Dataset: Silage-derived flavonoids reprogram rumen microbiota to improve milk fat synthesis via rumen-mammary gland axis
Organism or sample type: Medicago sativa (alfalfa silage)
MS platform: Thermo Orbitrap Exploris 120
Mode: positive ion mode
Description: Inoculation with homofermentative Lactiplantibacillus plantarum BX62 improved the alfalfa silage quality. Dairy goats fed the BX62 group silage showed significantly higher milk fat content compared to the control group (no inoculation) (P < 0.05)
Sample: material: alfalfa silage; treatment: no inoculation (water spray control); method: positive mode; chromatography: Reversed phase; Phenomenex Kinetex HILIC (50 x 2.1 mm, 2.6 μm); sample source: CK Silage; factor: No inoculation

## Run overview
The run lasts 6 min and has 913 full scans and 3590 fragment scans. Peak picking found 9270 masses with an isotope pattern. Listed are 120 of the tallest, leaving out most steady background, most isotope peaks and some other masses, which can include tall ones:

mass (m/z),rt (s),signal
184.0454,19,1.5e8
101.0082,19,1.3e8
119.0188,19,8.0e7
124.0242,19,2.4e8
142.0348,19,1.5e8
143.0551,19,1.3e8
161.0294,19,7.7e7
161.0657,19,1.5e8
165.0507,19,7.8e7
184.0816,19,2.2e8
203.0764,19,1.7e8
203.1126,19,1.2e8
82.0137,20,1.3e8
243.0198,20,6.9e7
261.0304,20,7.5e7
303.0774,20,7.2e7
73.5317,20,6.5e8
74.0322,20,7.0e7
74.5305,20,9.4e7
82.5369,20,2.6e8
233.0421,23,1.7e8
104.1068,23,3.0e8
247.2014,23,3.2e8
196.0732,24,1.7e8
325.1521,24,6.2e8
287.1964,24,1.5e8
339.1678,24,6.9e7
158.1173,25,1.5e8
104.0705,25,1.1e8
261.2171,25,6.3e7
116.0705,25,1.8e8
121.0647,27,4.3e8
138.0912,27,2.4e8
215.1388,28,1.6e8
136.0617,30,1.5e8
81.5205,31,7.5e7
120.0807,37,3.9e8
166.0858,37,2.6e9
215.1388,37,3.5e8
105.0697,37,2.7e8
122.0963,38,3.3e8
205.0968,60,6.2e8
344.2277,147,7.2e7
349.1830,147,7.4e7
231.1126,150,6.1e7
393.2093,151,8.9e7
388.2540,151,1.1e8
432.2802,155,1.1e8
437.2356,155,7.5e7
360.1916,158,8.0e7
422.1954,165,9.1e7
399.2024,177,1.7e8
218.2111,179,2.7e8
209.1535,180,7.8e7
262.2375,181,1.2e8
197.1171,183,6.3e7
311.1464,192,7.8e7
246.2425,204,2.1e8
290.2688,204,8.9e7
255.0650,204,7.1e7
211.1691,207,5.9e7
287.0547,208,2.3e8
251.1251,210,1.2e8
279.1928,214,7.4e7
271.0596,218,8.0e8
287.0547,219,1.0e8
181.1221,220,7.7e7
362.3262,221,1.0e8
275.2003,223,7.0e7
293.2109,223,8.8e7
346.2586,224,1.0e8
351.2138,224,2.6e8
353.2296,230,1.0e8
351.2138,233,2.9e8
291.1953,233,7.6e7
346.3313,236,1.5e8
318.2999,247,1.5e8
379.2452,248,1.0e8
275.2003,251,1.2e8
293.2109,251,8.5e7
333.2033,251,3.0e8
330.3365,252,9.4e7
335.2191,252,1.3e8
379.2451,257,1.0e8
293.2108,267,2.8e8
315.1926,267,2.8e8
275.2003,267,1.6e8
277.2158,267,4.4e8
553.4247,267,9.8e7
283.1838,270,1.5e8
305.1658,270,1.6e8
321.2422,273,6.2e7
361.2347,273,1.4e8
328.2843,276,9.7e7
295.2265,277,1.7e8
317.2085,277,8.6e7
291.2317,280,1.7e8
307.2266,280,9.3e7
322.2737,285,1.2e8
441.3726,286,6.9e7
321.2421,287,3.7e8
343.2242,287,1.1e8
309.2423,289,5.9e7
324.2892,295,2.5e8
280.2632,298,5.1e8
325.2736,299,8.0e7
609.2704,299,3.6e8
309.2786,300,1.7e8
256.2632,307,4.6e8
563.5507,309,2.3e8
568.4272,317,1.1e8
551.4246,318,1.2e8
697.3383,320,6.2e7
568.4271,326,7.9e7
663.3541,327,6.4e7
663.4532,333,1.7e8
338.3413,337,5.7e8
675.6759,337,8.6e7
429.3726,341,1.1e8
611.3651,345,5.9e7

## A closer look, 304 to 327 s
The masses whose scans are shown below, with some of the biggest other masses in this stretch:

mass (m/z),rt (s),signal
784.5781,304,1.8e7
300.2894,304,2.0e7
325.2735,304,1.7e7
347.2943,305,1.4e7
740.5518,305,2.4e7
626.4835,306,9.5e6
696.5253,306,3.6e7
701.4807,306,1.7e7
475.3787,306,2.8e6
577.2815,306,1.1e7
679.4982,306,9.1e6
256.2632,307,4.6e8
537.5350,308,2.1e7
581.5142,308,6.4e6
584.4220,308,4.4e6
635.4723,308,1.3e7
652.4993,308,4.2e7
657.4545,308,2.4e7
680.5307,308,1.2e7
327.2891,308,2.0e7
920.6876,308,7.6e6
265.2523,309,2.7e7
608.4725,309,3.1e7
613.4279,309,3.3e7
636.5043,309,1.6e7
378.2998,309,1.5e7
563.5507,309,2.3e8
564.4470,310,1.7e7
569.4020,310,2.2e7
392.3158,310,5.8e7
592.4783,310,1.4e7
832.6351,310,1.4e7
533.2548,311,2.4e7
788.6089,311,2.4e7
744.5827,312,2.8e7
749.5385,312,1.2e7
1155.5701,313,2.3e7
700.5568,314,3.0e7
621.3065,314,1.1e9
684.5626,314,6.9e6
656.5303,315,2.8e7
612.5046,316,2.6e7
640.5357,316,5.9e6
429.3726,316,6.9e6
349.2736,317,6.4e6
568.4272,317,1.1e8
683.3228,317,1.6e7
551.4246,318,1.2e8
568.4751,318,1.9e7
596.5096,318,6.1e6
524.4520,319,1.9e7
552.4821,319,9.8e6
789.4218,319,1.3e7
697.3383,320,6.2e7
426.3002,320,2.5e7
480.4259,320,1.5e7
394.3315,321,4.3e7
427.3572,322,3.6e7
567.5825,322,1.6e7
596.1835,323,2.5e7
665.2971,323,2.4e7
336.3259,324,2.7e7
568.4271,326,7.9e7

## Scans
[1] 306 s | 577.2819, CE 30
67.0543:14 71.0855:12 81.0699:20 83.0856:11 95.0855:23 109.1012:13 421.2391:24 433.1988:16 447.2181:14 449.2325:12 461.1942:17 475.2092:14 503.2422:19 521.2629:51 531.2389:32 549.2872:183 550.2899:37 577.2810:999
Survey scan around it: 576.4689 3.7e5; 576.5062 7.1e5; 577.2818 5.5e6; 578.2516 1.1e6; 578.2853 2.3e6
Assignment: Precursor loses CO to 549.2872. Small ions: 109.1012 C8H13+, 95.0855 C7H11+, 81.0699 C6H9+, 71.0855 C5H11+, 67.0543 C5H7+.

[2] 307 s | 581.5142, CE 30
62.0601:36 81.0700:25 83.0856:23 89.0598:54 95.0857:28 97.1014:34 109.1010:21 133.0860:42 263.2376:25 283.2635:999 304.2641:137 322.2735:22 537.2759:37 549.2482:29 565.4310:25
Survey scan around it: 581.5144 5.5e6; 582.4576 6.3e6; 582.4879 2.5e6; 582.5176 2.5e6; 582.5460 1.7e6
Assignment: Small ions: 89.0598 C4H9O2+. Formula candidates: C36H69O5+, score 0.75. If right, neutral C36H68O5, [M+H]+.

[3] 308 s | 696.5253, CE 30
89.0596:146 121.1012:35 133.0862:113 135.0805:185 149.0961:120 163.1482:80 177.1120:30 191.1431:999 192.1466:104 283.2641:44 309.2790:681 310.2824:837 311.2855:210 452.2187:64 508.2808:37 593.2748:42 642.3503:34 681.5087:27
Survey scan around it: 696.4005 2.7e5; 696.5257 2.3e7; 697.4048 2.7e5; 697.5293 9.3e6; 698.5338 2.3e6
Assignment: Tentatively CCCCCCCCC=CCCCCCCCC(=O)OCCOCCOCCOCCOCCOCCOCCOCCOCCO or a related isomer (C36H70O11, [M+NH4]+). Likely class: Fatty Acyls. A better scan would help confirm this.

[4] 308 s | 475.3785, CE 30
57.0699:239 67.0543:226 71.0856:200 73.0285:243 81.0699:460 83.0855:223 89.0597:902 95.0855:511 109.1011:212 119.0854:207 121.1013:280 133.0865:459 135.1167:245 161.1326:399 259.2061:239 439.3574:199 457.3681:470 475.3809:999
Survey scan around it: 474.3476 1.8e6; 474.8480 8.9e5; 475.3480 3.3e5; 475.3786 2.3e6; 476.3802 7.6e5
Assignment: Precursor loses H2O to 457.3681, 2 H2O to 439.3574. Ion formula probably C30H51O4+.

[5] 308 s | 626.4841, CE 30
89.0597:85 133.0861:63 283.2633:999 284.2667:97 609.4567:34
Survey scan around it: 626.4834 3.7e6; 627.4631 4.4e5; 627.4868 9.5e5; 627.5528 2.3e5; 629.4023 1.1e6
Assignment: [M+NH4]+ of C32H64O10; probably CCCCCCCCCCCCCCCC(=O)OCCOCCOCCOCCOCCOCCOCCOCCO or a near isomer. Likely class: Fatty Acyls.

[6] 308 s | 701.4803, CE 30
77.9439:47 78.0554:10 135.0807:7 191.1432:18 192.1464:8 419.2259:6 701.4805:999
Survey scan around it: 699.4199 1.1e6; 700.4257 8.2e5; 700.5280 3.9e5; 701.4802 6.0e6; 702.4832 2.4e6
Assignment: Appears at about the same time as scan 3, and the two masses fit one molecule, C36H70O11, as [M+NH4]+ there and [M+Na]+ here. That would make the ion C36H70NaO11+.

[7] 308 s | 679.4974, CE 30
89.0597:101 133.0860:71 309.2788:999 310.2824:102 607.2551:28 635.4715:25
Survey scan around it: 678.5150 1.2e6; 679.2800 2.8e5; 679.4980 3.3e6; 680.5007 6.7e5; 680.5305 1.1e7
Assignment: Appears at about the same time as scan 3, and the two masses fit one molecule, C36H70O11, as [M+NH4]+ there and [M+H]+ here. Tentatively CCCCCCCCC=CCCCCCCCC(=O)OCCOCCOCCOCCOCCOCCOCCOCCOCCO or a related isomer (C36H70O11, [M+H]+).

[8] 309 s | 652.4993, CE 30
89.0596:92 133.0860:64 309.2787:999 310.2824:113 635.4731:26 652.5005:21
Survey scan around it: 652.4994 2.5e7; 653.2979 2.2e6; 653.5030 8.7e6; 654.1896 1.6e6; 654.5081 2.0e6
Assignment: Tentatively CCCCCCCCC=CCCCCCCCC(=O)OCCOCCOCCOCCOCCOCCOCCOCCO or a related isomer (C34H66O10, [M+NH4]+). Likely class: Fatty Acyls.

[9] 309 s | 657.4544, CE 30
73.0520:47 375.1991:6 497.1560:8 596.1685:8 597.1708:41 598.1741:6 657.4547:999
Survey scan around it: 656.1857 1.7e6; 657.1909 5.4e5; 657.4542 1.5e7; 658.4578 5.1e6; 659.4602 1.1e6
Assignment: Comes out with scan 8, and the two masses fit one molecule, C34H66O10, as [M+NH4]+ there and [M+Na]+ here. So this ion is probably C34H66NaO10+.

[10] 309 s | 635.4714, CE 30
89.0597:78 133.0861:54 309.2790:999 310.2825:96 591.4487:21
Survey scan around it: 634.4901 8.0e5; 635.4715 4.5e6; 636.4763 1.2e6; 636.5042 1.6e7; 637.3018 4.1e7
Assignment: Elutes with scan 8, and together they fit one molecule, C34H66O10, as [M+NH4]+ there and [M+H]+ here. Tentatively CCCCCCCCC=CCCCCCCCC(=O)OCCOCCOCCOCCOCCOCCOCCOCCO or a related isomer (C34H66O10, [M+H]+). Likely class: Fatty Acyls.

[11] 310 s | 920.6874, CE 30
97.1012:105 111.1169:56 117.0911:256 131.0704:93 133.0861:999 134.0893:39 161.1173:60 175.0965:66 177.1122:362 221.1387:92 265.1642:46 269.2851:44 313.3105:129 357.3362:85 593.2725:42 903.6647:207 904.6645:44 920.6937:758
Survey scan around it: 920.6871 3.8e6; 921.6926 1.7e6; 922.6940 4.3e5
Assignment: Small ions: 161.1173 C8H17O3+, 133.0861 C6H13O3+, 131.0704 C6H11O3+, 117.0911 C6H13O2+, 97.1012 C7H13+.

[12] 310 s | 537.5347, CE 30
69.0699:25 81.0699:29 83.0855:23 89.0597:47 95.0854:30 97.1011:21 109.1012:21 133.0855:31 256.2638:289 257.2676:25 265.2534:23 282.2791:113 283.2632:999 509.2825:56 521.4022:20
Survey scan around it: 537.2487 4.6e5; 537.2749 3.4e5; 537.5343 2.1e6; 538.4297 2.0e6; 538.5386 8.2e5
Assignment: Ion formula probably C34H69N2O2+.

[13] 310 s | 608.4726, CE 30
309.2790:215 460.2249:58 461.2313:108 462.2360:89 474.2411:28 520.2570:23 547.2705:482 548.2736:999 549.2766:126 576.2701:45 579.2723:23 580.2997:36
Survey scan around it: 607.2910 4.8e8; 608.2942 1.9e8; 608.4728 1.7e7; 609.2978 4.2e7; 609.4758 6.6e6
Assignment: Ion formula probably C32H66NO9+. Another ion of the same compound would help confirm this. The spectrum may be mixed.

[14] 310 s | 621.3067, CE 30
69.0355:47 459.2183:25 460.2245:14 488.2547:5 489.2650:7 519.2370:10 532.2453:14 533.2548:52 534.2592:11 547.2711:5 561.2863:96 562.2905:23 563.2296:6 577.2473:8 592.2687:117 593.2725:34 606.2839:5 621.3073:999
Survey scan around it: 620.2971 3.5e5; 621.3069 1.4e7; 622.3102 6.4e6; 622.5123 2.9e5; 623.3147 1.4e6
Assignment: Precursor loses C2H4O2 to 561.2863. Ion C37H41N4O5+, likely [M+H]+ of C37H40N4O5; structure open. Likely class: Tetrapyrroles and derivatives.
Possible structures for C37H40N4O5 [M+H]+ (probability): CCC1=C(C)C2=NC1=CC1=C(C)C3=C(O)CC(=C4NC(=CC5=NC(=C2)C(C=CCOC(C)=O)=C5C)C(C)C4CCC(=O)OC)C3=N1 0.15; C=Cc1c(C)c2cc3nc(c4c5[nH]c(cc6nc(cc1[nH]2)C(C)=C6CC)c(C)c5C(=C)C4(O)C(=O)OC)C(CCC(=O)OCC)C3 0.12; C=CC1=C(C)C2=NC1=CC1=NC(=CC3=C(C)C4=C(O)C(C(=O)OC)C(=C5NC(=C2)C(C)C5(C)CCC(=O)OC)C4=N3)C(CC)=C1C 0.05; something else 0.68

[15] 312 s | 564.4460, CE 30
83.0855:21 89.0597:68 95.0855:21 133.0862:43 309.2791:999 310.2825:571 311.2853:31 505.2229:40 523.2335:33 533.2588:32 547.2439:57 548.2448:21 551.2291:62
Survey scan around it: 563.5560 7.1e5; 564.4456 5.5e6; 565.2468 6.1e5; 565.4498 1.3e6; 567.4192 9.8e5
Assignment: Tentatively CCCCCCCCC=CCCCCCCCC(=O)OCCOCCOCCOCCOCCOCCO or a related isomer (C30H58O8, [M+NH4]+). Likely class: Fatty Acyls.

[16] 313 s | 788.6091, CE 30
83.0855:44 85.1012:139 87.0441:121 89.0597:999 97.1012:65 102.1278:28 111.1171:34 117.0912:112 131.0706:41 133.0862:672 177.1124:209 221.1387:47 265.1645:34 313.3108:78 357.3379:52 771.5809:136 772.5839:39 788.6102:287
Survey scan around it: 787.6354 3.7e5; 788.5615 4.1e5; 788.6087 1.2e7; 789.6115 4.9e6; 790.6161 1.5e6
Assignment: Tentatively CCCCCCCCCCCCCCCCOCCOCCOCCOCCOCCOCCOCCOCCOCCOCCOCCOCCO or a related isomer (C40H82O13, [M+NH4]+). Likely class: Organooxygen compounds.
Possible structures for C40H82O13 [M+NH4]+ (probability): CCCCCCCCCCCCCCCCOCCOCCOCCOCCOCCOCCOCCOCCOCCOCCOCCOCCO 0.38; CCCCCCCCC(CCCCCC)COCCOCCOCCOCCOCCOCCOCCOCCOCCOCCOCCOCCO 0.05; CCCCCCCCCCCCC(CC)COCCOCCOCCOCCOCCOCCOCCOCCOCCOCCOCCOCCO 0.04; something else 0.53

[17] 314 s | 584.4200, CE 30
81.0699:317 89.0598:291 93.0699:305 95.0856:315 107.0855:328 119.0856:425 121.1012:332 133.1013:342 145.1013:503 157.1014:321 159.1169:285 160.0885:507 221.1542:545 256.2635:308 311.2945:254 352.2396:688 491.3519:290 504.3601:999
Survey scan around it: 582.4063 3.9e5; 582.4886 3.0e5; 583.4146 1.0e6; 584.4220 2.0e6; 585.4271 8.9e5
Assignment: Small ions: 145.1013 C11H13+, 133.1013 C10H13+, 121.1012 C9H13+, 119.0856 C9H11+, 107.0855 C8H11+.

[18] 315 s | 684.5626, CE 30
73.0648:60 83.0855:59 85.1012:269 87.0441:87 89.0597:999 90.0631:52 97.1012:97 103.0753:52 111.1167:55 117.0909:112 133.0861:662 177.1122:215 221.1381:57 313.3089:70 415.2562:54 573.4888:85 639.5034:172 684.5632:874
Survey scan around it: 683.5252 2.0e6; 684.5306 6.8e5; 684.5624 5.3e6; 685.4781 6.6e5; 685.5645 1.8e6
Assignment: Tentatively CCCCCCCCCCCCCCCCCCOCCOCCOCCOCCOCCOCCOCCOCCOCCO or a related isomer (C36H74O10, [M+NH4]+).

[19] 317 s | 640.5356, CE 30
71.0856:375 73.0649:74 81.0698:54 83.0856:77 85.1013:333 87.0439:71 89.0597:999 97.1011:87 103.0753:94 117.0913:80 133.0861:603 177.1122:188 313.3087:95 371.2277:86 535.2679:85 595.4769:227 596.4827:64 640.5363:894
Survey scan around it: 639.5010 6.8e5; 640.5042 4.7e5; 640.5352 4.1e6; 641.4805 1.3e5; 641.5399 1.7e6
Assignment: Precursor loses C2H7N to 595.4769. Tentatively CCCCCCCCCCCCCCCCCCOCCOCCOCCOCCOCCOCCOCCOCCO or a related isomer (C34H70O9, [M+NH4]+). Likely class: Organooxygen compounds.

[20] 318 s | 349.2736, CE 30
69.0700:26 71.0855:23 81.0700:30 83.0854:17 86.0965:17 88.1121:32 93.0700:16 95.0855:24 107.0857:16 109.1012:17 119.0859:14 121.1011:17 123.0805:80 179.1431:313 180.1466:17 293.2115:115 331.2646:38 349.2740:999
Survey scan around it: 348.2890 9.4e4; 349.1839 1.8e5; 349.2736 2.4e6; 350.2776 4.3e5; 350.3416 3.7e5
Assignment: Precursor loses C4H8 to 293.2115. Tentatively 12,15-Epoxy-13,14-dimethyleicosa-10,12,14-trienoic acid, CCCCCc1oc(C=CCCCCCCCCC(=O)O)c(C)c1C or a related isomer (C22H36O3, [M+H]+).
Possible structures for C22H36O3 [M+H]+ (probability): 12,15-Epoxy-13,14-dimethyleicosa-10,12,14-trienoic acid, CCCCCc1oc(C=CCCCCCCCCC(=O)O)c(C)c1C 0.42; something else 0.58

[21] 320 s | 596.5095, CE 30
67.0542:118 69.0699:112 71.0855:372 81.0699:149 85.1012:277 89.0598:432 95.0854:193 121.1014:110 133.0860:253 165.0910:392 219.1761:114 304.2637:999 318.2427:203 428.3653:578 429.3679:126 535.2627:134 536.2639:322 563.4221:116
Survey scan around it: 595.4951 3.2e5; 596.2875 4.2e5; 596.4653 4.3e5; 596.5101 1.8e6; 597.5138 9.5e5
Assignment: Composition C32H70NO8+; not identified further. Likely class: Organooxygen compounds. A better scan would help confirm this.

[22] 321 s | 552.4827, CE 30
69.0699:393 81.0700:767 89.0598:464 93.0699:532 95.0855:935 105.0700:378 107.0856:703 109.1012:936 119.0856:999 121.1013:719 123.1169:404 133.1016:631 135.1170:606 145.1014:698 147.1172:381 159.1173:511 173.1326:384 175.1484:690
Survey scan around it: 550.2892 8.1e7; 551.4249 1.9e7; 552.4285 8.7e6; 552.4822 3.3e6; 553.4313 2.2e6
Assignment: Small ions: 121.1013 C9H13+, 119.0856 C9H11+, 109.1012 C8H13+, 95.0855 C7H11+, 81.0700 C6H9+. The spectrum may be mixed.

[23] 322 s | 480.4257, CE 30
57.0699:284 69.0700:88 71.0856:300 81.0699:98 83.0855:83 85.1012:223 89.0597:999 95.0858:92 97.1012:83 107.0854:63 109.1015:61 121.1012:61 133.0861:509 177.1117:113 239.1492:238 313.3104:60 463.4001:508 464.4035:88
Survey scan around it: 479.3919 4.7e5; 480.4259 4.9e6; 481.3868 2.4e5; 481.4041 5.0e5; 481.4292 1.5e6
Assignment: Ion C26H58NO6+, likely [M+NH4]+ of C26H54O6; structure open.
Possible structures for C26H54O6 [M+NH4]+ (probability): 2-[2-[2-[2-(2-hexadecoxyethoxy)ethoxy]ethoxy]ethoxy]ethanol, CCCCCCCCCCCCCCCCOCCOCCOCCOCCOCCO 0.48; something else 0.52

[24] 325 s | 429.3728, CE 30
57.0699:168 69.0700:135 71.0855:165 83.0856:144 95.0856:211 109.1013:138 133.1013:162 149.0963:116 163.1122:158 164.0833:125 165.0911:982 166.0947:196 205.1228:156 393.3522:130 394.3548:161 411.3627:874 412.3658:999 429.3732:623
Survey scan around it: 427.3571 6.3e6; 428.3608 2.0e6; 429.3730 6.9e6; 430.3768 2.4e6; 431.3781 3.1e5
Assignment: Precursor loses H2O to 411.3627, 2 H2O to 393.3522. Ion formula probably C29H49O2+.

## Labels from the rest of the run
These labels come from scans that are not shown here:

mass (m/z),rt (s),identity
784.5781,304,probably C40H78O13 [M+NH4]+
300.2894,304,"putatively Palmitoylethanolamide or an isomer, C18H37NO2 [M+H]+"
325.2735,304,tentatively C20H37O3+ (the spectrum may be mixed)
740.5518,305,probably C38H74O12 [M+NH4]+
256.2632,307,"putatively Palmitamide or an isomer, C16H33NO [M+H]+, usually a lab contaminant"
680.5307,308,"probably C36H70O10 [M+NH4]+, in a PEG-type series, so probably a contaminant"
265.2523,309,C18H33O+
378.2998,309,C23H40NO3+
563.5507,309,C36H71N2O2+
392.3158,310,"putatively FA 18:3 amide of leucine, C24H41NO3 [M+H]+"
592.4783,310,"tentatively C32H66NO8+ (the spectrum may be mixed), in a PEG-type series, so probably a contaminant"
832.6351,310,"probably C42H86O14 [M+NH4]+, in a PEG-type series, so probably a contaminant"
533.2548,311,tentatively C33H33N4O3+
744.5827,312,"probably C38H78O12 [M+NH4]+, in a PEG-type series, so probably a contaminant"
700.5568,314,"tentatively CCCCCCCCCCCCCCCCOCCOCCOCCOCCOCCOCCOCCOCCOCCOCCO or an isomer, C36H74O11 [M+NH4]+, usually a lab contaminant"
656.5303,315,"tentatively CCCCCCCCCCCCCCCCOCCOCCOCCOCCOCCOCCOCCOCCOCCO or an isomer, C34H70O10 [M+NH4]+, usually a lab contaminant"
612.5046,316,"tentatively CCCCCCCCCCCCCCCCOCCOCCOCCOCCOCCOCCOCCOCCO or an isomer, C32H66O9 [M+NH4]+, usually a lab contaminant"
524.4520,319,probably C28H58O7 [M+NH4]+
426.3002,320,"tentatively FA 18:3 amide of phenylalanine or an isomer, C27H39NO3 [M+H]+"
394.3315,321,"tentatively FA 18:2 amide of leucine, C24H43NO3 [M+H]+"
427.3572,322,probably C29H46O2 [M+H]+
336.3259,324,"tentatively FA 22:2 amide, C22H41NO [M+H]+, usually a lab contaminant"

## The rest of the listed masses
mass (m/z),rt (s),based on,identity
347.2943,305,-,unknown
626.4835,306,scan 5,"likely CCCCCCCCCCCCCCCC(=O)OCCOCCOCCOCCOCCOCCOCCOCCO or an isomer, C32H64O10 [M+NH4]+, usually a lab contaminant"
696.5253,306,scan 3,"tentatively CCCCCCCCC=CCCCCCCCC(=O)OCCOCCOCCOCCOCCOCCOCCOCCOCCO or an isomer, C36H70O11 [M+NH4]+, usually a lab contaminant"
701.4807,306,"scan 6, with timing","probably [M+Na]+ of the molecule that gives 696.5253 (C36H70O11), usually a lab contaminant"
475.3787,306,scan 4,tentatively C30H51O4+
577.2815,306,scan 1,unknown
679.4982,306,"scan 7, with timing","probably [M+H]+ of the molecule that gives 696.5253 (C36H70O11), usually a lab contaminant"
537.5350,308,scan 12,tentatively C34H69N2O2+
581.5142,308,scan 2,unknown
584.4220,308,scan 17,unknown
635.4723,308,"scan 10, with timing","probably [M+H]+ of the molecule that gives 652.4993 (C34H66O10), usually a lab contaminant"
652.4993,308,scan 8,"tentatively CCCCCCCCC=CCCCCCCCC(=O)OCCOCCOCCOCCOCCOCCOCCOCCO or an isomer, C34H66O10 [M+NH4]+, usually a lab contaminant"
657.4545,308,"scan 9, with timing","probably [M+Na]+ of the molecule that gives 652.4993 (C34H66O10), usually a lab contaminant"
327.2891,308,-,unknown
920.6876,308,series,"probably an ethoxylated polymer, in a series 44.026 Da apart in neutral mass"
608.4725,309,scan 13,tentatively C32H66NO9+ (the spectrum may be mixed)
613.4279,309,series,"probably an ethoxylated polymer, in a series 44.026 Da apart in neutral mass"
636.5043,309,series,"probably an ethoxylated polymer, in a series 44.026 Da apart in neutral mass"
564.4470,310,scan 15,"tentatively CCCCCCCCC=CCCCCCCCC(=O)OCCOCCOCCOCCOCCOCCO or an isomer, C30H58O8 [M+NH4]+, usually a lab contaminant"
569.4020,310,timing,"probably [M+Na]+ of the molecule that gives 564.4470 (tentatively CCCCCCCCC=CCCCCCCCC(=O)OCCOCCOCCOCCOCCOCCO or an isomer), usually a lab contaminant"
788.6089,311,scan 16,"tentatively CCCCCCCCCCCCCCCCOCCOCCOCCOCCOCCOCCOCCOCCOCCOCCOCCOCCO or an isomer, C40H82O13 [M+NH4]+, usually a lab contaminant"
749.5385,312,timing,"probably [M+Na]+ of the molecule that gives 744.5827 (C38H78O12), in a PEG-type series, so probably a contaminant"
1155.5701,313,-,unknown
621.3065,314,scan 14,probably C37H40N4O5 [M+H]+
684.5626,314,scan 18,"tentatively CCCCCCCCCCCCCCCCCCOCCOCCOCCOCCOCCOCCOCCOCCOCCO or an isomer, C36H74O10 [M+NH4]+, usually a lab contaminant"
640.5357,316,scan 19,"tentatively CCCCCCCCCCCCCCCCCCOCCOCCOCCOCCOCCOCCOCCOCCO or an isomer, C34H70O9 [M+NH4]+, usually a lab contaminant"
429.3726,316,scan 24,tentatively C29H49O2+
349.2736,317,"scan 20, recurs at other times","tentatively 12,15-Epoxy-13,14-dimethyleicosa-10,12,14-trienoic acid or an isomer, C22H36O3 [M+H]+ (perhaps background, or a peak's tail)"
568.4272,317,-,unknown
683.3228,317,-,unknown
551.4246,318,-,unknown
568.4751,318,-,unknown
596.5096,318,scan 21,"probably C32H70NO8+, in a PEG-type series, so probably a contaminant"
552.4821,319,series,"probably an ethoxylated polymer, in a series 44.026 Da apart in neutral mass"
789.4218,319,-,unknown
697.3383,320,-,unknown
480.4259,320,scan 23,probably C26H54O6 [M+NH4]+
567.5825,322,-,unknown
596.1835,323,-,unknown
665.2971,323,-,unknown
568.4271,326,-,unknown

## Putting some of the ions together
- At 306 s, 3 masses probably come from one molecule, tentatively CCCCCCCCC=CCCCCCCCC(=O)OCCOCCOCCOCCOCCOCCOCCOCCOCCO or an isomer (C36H70O11), usually a lab contaminant: 696.5253 [M+NH4]+, 679.4982 [M+H]+ and 701.4807 [M+Na]+.
- At 308 s, 3 masses probably come from one molecule, tentatively CCCCCCCCC=CCCCCCCCC(=O)OCCOCCOCCOCCOCCOCCOCCOCCO or an isomer (C34H66O10), usually a lab contaminant: 652.4993 [M+NH4]+, 635.4723 [M+H]+ and 657.4545 [M+Na]+.
- At 310 s, 2 masses probably come from one molecule, tentatively CCCCCCCCC=CCCCCCCCC(=O)OCCOCCOCCOCCOCCOCCO or an isomer (C30H58O8), usually a lab contaminant: 564.4470 [M+NH4]+ and 569.4020 [M+Na]+.
- At 312 s, 2 masses probably come from one molecule, C38H78O12, in a PEG-type series, so probably a contaminant: 744.5827 [M+NH4]+ and 749.5385 [M+Na]+.